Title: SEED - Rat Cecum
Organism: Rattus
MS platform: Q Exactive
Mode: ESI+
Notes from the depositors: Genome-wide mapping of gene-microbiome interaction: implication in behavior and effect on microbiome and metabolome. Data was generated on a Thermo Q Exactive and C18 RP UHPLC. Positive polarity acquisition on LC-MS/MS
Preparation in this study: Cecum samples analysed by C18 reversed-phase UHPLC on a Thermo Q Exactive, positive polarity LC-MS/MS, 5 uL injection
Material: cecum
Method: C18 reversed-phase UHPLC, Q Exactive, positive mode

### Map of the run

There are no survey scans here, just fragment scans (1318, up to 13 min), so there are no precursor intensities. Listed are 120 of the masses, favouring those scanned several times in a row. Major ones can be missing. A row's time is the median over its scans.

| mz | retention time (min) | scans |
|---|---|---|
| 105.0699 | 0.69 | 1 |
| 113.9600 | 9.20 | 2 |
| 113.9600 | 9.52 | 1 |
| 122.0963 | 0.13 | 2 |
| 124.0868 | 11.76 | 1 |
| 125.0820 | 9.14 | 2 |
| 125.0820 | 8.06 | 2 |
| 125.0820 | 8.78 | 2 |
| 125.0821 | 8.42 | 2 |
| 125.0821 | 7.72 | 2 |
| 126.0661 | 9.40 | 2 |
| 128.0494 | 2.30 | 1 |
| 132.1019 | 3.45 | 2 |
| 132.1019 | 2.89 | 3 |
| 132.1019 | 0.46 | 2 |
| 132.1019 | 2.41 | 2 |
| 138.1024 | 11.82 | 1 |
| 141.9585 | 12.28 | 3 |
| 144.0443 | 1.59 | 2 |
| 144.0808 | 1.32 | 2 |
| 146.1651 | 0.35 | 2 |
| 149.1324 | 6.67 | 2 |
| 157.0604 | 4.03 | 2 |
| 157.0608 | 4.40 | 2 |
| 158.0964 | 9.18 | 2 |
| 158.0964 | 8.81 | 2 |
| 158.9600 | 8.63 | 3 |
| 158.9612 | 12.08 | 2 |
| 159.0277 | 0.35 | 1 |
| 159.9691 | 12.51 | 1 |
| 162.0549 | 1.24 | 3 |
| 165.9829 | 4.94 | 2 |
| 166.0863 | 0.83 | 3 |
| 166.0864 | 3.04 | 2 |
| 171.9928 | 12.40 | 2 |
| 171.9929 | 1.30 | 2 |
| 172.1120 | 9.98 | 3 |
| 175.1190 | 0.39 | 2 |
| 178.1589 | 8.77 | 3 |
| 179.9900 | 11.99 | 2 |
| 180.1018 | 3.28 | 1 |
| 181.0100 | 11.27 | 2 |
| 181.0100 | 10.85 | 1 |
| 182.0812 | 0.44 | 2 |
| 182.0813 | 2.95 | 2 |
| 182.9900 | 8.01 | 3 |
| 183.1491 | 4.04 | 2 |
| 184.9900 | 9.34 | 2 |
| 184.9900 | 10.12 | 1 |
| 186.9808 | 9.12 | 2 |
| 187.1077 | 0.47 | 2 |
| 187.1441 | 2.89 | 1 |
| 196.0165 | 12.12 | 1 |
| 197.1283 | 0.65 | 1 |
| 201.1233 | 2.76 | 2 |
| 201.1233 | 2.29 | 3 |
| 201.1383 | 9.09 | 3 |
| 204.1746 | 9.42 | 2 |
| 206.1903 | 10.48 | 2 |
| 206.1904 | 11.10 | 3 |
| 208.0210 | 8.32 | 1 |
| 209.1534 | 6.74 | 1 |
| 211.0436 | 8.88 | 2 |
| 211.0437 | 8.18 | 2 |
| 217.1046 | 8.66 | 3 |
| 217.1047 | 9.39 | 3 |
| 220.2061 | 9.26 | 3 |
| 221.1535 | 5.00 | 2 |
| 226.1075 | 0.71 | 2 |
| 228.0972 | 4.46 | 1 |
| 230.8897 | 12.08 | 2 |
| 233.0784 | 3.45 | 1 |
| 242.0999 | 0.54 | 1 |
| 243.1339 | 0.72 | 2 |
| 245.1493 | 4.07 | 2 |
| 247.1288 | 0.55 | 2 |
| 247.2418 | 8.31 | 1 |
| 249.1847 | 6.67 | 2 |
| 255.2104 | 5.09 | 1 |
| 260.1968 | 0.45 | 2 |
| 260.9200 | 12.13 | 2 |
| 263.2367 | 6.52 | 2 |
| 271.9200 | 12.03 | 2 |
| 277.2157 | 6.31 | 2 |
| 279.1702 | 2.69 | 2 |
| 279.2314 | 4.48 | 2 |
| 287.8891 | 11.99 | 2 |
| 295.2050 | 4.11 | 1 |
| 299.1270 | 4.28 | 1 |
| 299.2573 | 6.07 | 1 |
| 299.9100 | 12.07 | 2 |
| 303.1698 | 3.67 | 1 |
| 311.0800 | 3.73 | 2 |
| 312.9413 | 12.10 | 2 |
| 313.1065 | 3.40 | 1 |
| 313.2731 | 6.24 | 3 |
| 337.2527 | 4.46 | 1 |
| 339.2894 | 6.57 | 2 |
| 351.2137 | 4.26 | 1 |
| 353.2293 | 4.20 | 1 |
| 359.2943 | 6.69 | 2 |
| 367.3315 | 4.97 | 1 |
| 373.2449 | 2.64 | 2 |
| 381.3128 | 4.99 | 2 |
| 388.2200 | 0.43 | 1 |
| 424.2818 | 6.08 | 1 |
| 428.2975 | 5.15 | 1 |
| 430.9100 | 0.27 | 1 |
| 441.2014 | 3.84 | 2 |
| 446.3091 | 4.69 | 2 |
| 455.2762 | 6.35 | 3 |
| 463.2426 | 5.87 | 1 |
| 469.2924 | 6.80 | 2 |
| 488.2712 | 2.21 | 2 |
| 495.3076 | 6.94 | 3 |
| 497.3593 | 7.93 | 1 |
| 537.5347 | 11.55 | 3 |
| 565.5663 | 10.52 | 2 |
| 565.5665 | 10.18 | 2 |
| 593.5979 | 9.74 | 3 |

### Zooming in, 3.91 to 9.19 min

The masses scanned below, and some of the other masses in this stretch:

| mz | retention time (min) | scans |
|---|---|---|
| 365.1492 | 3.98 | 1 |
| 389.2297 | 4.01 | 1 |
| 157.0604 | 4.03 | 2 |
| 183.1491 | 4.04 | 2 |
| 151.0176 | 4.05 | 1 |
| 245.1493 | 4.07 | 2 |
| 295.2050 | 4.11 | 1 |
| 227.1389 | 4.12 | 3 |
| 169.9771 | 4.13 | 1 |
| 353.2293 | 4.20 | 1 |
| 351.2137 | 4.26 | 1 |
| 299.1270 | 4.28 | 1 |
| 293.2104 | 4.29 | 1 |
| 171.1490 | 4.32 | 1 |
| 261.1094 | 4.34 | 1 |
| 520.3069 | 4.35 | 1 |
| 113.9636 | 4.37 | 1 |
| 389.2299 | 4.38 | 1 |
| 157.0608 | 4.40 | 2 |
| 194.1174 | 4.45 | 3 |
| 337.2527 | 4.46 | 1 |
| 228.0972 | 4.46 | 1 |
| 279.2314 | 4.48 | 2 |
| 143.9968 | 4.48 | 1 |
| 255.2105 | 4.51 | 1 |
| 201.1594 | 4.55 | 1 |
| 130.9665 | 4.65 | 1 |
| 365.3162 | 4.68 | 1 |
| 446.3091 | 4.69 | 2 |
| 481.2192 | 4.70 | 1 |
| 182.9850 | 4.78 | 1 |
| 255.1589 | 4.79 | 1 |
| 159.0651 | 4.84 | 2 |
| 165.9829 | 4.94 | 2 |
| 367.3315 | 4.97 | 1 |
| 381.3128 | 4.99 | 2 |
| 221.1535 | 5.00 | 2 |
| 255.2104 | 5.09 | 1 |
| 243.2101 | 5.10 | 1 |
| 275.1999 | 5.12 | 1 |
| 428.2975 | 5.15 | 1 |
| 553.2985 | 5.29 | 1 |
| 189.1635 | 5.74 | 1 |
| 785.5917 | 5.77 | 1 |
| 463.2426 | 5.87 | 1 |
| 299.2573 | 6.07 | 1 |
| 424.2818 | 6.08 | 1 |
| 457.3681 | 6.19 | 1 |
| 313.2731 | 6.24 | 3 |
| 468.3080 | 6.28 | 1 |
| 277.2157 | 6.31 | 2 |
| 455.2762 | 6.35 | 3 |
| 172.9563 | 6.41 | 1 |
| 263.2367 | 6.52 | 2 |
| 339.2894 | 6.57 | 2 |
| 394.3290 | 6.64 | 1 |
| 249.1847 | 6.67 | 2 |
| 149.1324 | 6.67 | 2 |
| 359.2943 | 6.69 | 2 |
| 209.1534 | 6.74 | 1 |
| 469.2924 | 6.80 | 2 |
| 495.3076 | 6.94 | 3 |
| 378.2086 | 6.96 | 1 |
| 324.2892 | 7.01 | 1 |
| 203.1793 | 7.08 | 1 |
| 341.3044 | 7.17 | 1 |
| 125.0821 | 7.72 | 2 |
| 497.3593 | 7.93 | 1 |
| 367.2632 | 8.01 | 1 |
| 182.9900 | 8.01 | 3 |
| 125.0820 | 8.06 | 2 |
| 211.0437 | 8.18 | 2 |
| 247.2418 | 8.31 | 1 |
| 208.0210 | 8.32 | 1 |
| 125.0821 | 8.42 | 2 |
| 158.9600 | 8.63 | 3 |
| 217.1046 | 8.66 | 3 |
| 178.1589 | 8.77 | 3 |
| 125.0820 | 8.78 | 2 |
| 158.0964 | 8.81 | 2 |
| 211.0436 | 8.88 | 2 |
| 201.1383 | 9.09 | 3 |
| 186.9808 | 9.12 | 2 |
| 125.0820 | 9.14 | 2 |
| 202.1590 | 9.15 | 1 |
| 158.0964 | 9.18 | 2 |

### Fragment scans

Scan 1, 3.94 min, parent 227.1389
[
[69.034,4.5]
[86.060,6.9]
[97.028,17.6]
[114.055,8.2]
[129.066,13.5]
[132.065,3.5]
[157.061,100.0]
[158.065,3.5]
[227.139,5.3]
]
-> Likely formula C11H18N2O3 ([M+H]+, ion C11H19N2O3+). Likely class: Azolidines.
Peaks:
227.139 C11H19N2O3+ (precursor)
157.061 C6H9N2O3+ (loss of C5H10)
129.066 C5H9N2O2+ (loss of C6H10O)
114.055 C5H8NO2+ (loss of C6H11NO)
97.028 C5H5O2+ (loss of C6H14N2O)
86.060 C4H8NO+ (loss of C7H11NO2)
69.034 C4H5O+ (loss of C7H14N2O2)

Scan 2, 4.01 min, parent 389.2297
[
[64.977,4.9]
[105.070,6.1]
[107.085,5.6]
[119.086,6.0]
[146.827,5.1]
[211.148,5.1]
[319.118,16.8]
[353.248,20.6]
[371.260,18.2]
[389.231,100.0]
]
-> Ion formula probably C21H34NaO5+. A better scan would help confirm this.

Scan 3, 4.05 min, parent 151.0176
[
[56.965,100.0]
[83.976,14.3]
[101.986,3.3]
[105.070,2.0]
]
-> Likely inorganic or metal-containing ion.

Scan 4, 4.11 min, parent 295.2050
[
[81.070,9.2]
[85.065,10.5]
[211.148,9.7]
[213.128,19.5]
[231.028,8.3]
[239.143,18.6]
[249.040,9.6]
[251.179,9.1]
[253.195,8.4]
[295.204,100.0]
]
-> Ion formula probably C21H27O+.
Peaks:
295.204 C21H27O+ (precursor)
253.195 C19H25+ (loss of C2H2O)
251.179 C19H23+ (loss of C2H4O)
239.143 C17H19O+ (loss of C4H8)
213.128 C15H17O+ (loss of C6H10)
211.148 C16H19+ (loss of C5H8O)
85.065 C5H9O+
81.070 C6H9+

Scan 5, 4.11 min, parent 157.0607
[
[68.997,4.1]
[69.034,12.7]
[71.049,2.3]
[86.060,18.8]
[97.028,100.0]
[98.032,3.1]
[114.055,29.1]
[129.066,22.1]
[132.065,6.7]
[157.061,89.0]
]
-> Ion formula C6H9N2O3+; adduct and structure open. Likely class: Diazines. May be an in-source fragment.
Peaks:
157.061 C6H9N2O3+ (precursor)
129.066 C5H9N2O2+ (loss of CO)
114.055 C5H8NO2+ (loss of HNCO)
97.028 C5H5O2+ (loss of CH4N2O)
86.060 C4H8NO+ (loss of C2HNO2)
69.034 C4H5O+ (loss of C2H4N2O2)
68.997 C3HO2+ (loss of C3H8N2O)

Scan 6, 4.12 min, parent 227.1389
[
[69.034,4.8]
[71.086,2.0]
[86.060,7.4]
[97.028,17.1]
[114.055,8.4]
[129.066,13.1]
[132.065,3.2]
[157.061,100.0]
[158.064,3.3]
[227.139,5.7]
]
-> [M+H]+ of C11H18N2O3, probably pentobarbital, CCCC(C)C1(CC)C(=O)NC(=O)NC1=O. Likely class: Azolidines.
Peaks:
227.139 C11H19N2O3+ (precursor)
157.061 C6H9N2O3+ from *C1(CC)C(=O)NC(=O)NC1=O
129.066 C5H9N2O2+ (loss of C6H10O)
114.055 C5H8NO2+ (loss of C6H11NO)
97.028 C5H5O2+ (loss of C6H14N2O)
86.060 C4H8NO+ (loss of C7H11NO2)
69.034 C4H5O+ (loss of C7H14N2O2)
Ranked candidates for C11H18N2O3 [M+H]+:
pentobarbital, CCCC(C)C1(CC)C(=O)NC(=O)NC1=O: 74%
not listed: 26%

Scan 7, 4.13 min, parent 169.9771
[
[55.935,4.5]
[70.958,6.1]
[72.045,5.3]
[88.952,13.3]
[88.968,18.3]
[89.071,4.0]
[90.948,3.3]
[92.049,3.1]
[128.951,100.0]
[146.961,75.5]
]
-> Likely inorganic or metal-containing ion.

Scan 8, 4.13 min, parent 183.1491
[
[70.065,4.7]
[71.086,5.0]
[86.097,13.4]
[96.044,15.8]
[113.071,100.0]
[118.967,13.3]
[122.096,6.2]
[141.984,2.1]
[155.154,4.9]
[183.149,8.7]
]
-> Ion formula C10H19N2O+; adduct and structure open.
Peaks:
183.149 C10H19N2O+ (precursor)
155.154 C9H19N2+ (loss of CO)
122.096 C8H12N+ (loss of C2H7NO)
113.071 C5H9N2O+ (loss of C5H10)
96.044 C5H6NO+ (loss of C5H13N)
86.097 C5H12N+ (loss of C5H7NO)
71.086 C5H11+ (loss of C5H8N2O)
70.065 C4H8N+ (loss of C6H11NO)

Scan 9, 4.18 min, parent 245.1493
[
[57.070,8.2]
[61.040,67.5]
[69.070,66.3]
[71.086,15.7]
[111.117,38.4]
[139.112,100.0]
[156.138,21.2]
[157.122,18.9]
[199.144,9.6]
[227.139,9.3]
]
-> [M+H]+ of C11H20N2O4; best candidate, uncertain: 2-(carbamoylcarbamoyl)-2-ethyl-3-methylhexanoic acid, CCCC(C)C(CC)(C(=O)O)C(=O)NC(N)=O. Likely class: Carboxylic acids and derivatives.
Peaks:
227.139 C11H19N2O3+ (loss of H2O)
199.144 C10H19N2O2+ (loss of CH2O2)
157.122 C9H17O2+ (loss of C2H4N2O2)
156.138 C9H18NO+ (loss of C2H3NO3)
139.112 C9H15O+ (loss of C2H6N2O3)
111.117 C8H15+ (loss of C3H6N2O4)
71.086 C5H11+ (loss of C6H10N2O4)
69.070 C5H9+ (loss of C6H12N2O4)
57.070 C4H9+ (loss of C7H12N2O4)
Ranked candidates for C11H20N2O4 [M+H]+:
2-(carbamoylcarbamoyl)-2-ethyl-3-methylhexanoic acid, CCCC(C)C(CC)(C(=O)O)C(=O)NC(N)=O: 67%
not listed: 33%

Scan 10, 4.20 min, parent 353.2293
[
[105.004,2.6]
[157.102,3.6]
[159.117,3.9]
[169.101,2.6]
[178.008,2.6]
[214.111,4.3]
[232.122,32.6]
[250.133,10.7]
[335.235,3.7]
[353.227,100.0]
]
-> Fragments with one fitting formula: 169.101 C13H13+, 159.117 C12H15+. No confident formula. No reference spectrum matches.

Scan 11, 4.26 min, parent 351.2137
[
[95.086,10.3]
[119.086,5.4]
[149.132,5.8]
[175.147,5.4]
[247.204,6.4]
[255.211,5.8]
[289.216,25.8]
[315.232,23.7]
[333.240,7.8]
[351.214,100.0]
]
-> Fragments with one fitting formula: 149.132 C11H17+, 119.086 C9H11+, 95.086 C7H11+. No confident formula. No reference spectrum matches.

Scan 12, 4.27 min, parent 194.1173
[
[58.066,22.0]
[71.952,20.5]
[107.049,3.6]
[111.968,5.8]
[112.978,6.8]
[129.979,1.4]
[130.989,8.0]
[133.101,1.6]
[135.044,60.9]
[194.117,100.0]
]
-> Likely formula C11H16NO2 ([M]+, ion C11H16NO2+).
Peaks:
194.117 C11H16NO2+ (precursor)
135.044 C8H7O2+ (loss of C3H9N)
107.049 C7H7O+ (loss of C4H9NO)
58.066 C3H8N+ (loss of C8H8O2)
Ranked candidates for C11H16NO2 [M]+:
(4-carboxyphenyl)methyl-trimethylazanium, C[N+](C)(C)Cc1ccc(C(=O)O)cc1: 48%
(3-carboxyphenyl)methyl-trimethylazanium, C[N+](C)(C)Cc1cccc(C(=O)O)c1: 3%
not listed: 49%

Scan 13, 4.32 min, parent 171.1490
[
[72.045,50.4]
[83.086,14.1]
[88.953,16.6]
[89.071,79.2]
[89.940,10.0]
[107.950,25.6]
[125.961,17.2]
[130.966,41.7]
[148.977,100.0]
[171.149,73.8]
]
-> Ion formula probably C9H19N2O+.

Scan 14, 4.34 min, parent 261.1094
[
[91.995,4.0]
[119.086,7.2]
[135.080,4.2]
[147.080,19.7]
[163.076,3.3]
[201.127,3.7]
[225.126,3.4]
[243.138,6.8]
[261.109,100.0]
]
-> Likely formula C13H18O4 ([M+Na]+, ion C13H18NaO4+). A better scan would help confirm this.
Peaks:
261.109 C13H18NaO4+ (precursor)
163.076 C10H11O2+ (loss of C3H7NaO2)
147.080 C10H11O+ (loss of C3H7NaO3)
135.080 C9H11O+ (loss of C4H7NaO3)
119.086 C9H11+ (loss of C4H7NaO4)

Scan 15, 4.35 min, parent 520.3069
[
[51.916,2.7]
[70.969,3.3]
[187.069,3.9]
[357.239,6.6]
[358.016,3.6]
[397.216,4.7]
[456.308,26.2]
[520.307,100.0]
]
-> Ion formula probably C27H47NNaO5S+.
Peaks:
520.307 C27H47NNaO5S+ (precursor)
456.308 C26H43NNaO4+ (loss of CH4OS)
357.239 C21H34NaO3+ (loss of C6H13NO2S)

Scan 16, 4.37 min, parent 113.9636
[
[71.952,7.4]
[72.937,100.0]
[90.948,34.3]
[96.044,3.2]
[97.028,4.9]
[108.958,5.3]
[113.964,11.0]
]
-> Likely inorganic or metal-containing ion.

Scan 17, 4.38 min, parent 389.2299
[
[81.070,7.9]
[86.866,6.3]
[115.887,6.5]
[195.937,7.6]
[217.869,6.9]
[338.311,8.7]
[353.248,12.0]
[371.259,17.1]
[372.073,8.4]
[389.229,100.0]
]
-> Ion formula probably C21H34NaO5+. A better scan would help confirm this.

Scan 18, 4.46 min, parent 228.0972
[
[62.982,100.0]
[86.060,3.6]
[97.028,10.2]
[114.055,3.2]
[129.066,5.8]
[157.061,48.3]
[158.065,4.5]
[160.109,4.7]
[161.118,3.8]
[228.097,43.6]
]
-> Fragments with one fitting formula: 157.061 C6H9N2O3+, 129.066 C5H9N2O2+, 97.028 C5H5O2+. No confident formula. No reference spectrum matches.

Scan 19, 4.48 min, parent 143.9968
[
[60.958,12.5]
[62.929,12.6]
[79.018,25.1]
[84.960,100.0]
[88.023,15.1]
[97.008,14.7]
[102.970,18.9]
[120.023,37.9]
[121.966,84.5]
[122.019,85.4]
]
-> Likely inorganic or metal-containing ion. A better scan would help confirm this.

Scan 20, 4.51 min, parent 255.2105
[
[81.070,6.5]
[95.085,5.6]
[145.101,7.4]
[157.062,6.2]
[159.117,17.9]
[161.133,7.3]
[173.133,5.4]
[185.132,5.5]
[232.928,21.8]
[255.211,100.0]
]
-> Ion formula C19H27+; adduct and structure open. Likely class: Steroids and steroid derivatives.
Peaks:
255.211 C19H27+ (precursor)
185.132 C14H17+ (loss of C5H10)
173.133 C13H17+ (loss of C6H10)
161.133 C12H17+ (loss of C7H10)
159.117 C12H15+ (loss of C7H12)
145.101 C11H13+ (loss of C8H14)
95.085 C7H11+ (loss of C12H16)
81.070 C6H9+ (loss of C13H18)
Ranked candidates for C19H30O2 [M+H-2H2O]+:
CC12CCC3C(CCC4CC(O)CCC43C)C1=CCC2O: 21%
CC12C=CCC1C1C(O)CC3CC(O)CCC3(C)C1CC2: 10%
not listed: 69%

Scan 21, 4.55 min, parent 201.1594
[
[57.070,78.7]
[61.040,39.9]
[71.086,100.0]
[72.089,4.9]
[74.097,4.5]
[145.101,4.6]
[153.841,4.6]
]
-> Likely formula C10H20N2O2 ([M+H]+, ion C10H21N2O2+).
Peaks:
74.097 C4H12N+ (loss of C6H9NO2)
71.086 C5H11+ (loss of C5H10N2O2)
57.070 C4H9+ (loss of C6H12N2O2)

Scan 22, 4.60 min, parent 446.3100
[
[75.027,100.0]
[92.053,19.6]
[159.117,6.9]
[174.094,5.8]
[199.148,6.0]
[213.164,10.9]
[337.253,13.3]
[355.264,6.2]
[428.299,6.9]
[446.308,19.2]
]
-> Ion formula probably C27H44NO2S+.
Peaks:
446.308 C27H44NO2S+ (precursor)
428.299 C27H42NOS+ (loss of H2O)
355.264 C24H35O2+ (loss of C3H9NS)
337.253 C24H33O+
213.164 C16H21+
199.148 C15H19+
174.094 C8H16NOS+
159.117 C12H15+
92.053 C3H10NS+
75.027 C3H7S+
Ranked candidates:
CSCCNC(=O)CCC(C)C1CCC2C3C(O)C(O)C4CC(O)CCC4(C)C3CCC12C as [M+H-2H2O]+: 17%
CSCCNC(=O)CCC(C)C1CCC2C3C(O)CC4CC(=O)CCC4(C)C3CCC12C as [M+H-H2O]+ (in silico): 6%
not listed: 77%

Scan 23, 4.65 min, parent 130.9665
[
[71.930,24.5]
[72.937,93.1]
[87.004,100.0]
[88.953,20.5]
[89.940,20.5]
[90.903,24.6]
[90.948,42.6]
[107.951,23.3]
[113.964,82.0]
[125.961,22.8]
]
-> Likely inorganic or metal-containing ion.

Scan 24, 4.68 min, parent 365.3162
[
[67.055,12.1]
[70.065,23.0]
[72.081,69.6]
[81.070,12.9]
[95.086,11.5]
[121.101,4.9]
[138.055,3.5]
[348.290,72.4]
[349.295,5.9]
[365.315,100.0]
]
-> A weak lead: FA 18:3;O amide of putrescine, C22H40N2O2, [M+H]+.
Peaks:
365.315 C22H41N2O2+ (precursor)
348.290 C22H38NO2+ (loss of NH3)
138.055 C7H8NO2+
121.101 C9H13+
95.086 C7H11+
81.070 C6H9+
72.081 C4H10N+
70.065 C4H8N+
67.055 C5H7+

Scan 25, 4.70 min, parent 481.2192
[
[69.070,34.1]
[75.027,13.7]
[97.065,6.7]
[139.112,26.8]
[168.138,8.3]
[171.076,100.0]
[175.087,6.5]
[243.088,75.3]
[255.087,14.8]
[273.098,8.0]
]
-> Fragments with one fitting formula: 171.076 C7H11N2O3+, 139.112 C9H15O+, 97.065 C6H9O+, 69.070 C5H9+. No confident formula. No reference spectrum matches.

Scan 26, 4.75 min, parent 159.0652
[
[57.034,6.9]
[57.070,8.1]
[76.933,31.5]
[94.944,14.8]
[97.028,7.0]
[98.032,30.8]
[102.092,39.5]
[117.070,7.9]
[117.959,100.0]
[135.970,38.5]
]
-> Likely inorganic or metal-containing ion. A better scan would help confirm this.

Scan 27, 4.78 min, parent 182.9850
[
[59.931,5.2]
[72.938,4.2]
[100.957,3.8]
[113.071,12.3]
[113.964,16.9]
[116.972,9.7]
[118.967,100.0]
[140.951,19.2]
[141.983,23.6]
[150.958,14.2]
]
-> Likely inorganic or metal-containing ion.

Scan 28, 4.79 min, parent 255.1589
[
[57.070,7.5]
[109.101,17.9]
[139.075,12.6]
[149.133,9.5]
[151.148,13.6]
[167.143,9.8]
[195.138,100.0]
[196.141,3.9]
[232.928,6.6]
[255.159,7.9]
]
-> Likely formula C14H22O4 ([M+H]+, ion C14H23O4+).
Peaks:
255.159 C14H23O4+ (precursor)
195.138 C12H19O2+ (loss of C2H4O2)
167.143 C11H19O+ (loss of C3H4O3)
151.148 C11H19+ (loss of C3H4O4)
149.133 C11H17+ (loss of C3H6O4)
139.075 C8H11O2+ (loss of C6H12O2)
109.101 C8H13+ (loss of C6H10O4)
57.070 C4H9+ (loss of C10H14O4)

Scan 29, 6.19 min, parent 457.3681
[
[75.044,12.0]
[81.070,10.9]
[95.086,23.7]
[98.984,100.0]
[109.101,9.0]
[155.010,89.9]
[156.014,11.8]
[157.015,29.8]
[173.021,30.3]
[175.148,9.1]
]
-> Ion formula probably C30H49O3+. Some main peaks are unassigned, so the spectrum may be mixed.

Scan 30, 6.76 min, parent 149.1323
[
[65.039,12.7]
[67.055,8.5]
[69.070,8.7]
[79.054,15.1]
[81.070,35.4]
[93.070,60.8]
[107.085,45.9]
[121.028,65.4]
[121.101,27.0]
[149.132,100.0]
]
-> Ion formula C11H17+; adduct and structure open.
Peaks:
149.132 C11H17+ (precursor)
121.101 C9H13+ (loss of C2H4)
107.085 C8H11+ (loss of C3H6)
93.070 C7H9+ (loss of C4H8)
81.070 C6H9+ (loss of C5H8)
79.054 C6H7+ (loss of C5H10)
69.070 C5H9+ (loss of C6H8)
67.055 C5H7+ (loss of C6H10)
65.039 C5H5+ (loss of C6H12)

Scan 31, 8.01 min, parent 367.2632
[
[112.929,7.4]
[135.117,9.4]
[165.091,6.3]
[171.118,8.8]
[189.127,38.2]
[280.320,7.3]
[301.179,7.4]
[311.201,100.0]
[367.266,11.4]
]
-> Ion formula probably C25H35O2+.
Peaks:
367.266 C25H35O2+ (precursor)
311.201 C21H27O2+ (loss of C4H8)
189.127 C13H17O+ (loss of C12H18O)
165.091 C10H13O2+
135.117 C10H15+

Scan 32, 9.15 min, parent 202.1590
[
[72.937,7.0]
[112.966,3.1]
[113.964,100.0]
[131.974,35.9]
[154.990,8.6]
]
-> Likely inorganic or metal-containing ion.

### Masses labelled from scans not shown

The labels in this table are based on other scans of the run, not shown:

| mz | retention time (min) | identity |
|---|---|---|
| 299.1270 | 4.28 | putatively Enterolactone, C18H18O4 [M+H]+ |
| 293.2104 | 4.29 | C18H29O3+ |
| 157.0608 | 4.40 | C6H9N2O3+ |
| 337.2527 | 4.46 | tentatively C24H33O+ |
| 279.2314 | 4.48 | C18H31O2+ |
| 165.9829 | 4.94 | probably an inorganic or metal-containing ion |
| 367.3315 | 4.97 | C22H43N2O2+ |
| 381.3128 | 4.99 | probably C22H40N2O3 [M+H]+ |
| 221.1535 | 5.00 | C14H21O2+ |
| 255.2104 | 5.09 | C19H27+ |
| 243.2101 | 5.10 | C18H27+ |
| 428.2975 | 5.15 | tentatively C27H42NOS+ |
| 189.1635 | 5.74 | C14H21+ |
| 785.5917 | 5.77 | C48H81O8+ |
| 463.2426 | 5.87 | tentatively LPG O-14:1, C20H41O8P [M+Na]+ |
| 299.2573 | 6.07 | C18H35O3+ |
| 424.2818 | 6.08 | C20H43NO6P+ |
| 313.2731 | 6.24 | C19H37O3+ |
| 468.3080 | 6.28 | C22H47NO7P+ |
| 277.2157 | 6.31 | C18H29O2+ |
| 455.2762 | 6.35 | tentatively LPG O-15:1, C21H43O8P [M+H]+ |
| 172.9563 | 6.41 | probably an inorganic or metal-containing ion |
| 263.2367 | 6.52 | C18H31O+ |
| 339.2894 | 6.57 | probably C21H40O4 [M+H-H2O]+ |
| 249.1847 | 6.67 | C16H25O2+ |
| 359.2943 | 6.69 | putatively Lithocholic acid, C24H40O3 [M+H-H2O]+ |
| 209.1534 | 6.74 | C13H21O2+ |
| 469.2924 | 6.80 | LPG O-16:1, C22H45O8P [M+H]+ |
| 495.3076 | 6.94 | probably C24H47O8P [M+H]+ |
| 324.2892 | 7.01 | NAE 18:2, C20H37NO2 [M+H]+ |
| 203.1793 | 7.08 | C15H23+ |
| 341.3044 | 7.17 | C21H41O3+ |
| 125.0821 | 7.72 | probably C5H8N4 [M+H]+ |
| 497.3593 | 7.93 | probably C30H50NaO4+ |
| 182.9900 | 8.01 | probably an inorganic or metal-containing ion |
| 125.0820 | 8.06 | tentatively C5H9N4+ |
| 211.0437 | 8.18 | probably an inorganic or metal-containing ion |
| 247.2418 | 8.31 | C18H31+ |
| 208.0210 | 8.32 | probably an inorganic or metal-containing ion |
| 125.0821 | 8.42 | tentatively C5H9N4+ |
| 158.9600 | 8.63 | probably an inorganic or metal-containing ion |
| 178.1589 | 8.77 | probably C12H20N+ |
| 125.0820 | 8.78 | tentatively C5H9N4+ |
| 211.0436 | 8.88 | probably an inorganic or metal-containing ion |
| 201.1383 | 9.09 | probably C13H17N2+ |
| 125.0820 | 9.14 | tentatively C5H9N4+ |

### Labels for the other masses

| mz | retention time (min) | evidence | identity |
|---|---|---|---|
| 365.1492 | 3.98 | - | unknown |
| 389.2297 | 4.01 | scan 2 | tentatively C21H34NaO5+ |
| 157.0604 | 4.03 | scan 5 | C6H9N2O3+ |
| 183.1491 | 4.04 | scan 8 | C10H19N2O+ |
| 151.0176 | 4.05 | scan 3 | probably an inorganic or metal-containing ion |
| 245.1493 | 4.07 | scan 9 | tentatively 2-(carbamoylcarbamoyl)-2-ethyl-3-methylhexanoic acid, C11H20N2O4 [M+H]+ |
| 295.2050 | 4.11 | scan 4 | tentatively C21H27O+ |
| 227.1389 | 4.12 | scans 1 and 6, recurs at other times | likely pentobarbital, C11H18N2O3 [M+H]+ (perhaps background, or a peak's tail) |
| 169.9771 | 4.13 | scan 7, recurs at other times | probably an inorganic or metal-containing ion (perhaps background, or a peak's tail) |
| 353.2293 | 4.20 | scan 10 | unknown |
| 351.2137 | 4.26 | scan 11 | unknown |
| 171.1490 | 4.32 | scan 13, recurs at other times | tentatively C9H19N2O+ (perhaps background, or a peak's tail) |
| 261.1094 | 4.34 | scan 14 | probably C13H18O4 [M+Na]+ |
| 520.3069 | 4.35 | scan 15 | tentatively C27H47NNaO5S+ |
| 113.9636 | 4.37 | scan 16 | probably an inorganic or metal-containing ion |
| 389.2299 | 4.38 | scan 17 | tentatively C21H34NaO5+ |
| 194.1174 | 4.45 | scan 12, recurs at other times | probably C11H16NO2 [M]+ (perhaps background, or a peak's tail) |
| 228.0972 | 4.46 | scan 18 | unknown |
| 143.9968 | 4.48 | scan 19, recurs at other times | probably an inorganic or metal-containing ion (perhaps background, or a peak's tail) |
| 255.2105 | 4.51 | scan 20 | C19H27+ |
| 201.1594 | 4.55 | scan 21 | probably C10H20N2O2 [M+H]+ |
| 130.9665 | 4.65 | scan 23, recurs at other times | probably an inorganic or metal-containing ion (perhaps background, or a peak's tail) |
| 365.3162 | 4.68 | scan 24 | tentatively FA 18:3;O amide of putrescine, C22H40N2O2 [M+H]+ |
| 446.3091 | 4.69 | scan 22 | tentatively C27H44NO2S+ |
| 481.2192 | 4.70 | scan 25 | unknown |
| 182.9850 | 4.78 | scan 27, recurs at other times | probably an inorganic or metal-containing ion (perhaps background, or a peak's tail) |
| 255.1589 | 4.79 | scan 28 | probably C14H22O4 [M+H]+ |
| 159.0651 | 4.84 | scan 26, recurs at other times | probably an inorganic or metal-containing ion (perhaps background, or a peak's tail) |
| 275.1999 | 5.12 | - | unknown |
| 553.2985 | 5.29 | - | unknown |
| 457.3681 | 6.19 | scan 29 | tentatively C30H49O3+ (the spectrum may be mixed) |
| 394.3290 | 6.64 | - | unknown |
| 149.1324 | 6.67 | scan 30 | C11H17+ |
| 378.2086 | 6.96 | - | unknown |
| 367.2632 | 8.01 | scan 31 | tentatively C25H35O2+ |
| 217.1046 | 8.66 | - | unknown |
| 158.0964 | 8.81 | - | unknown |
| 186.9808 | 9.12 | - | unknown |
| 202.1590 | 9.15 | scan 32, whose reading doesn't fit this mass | unknown |
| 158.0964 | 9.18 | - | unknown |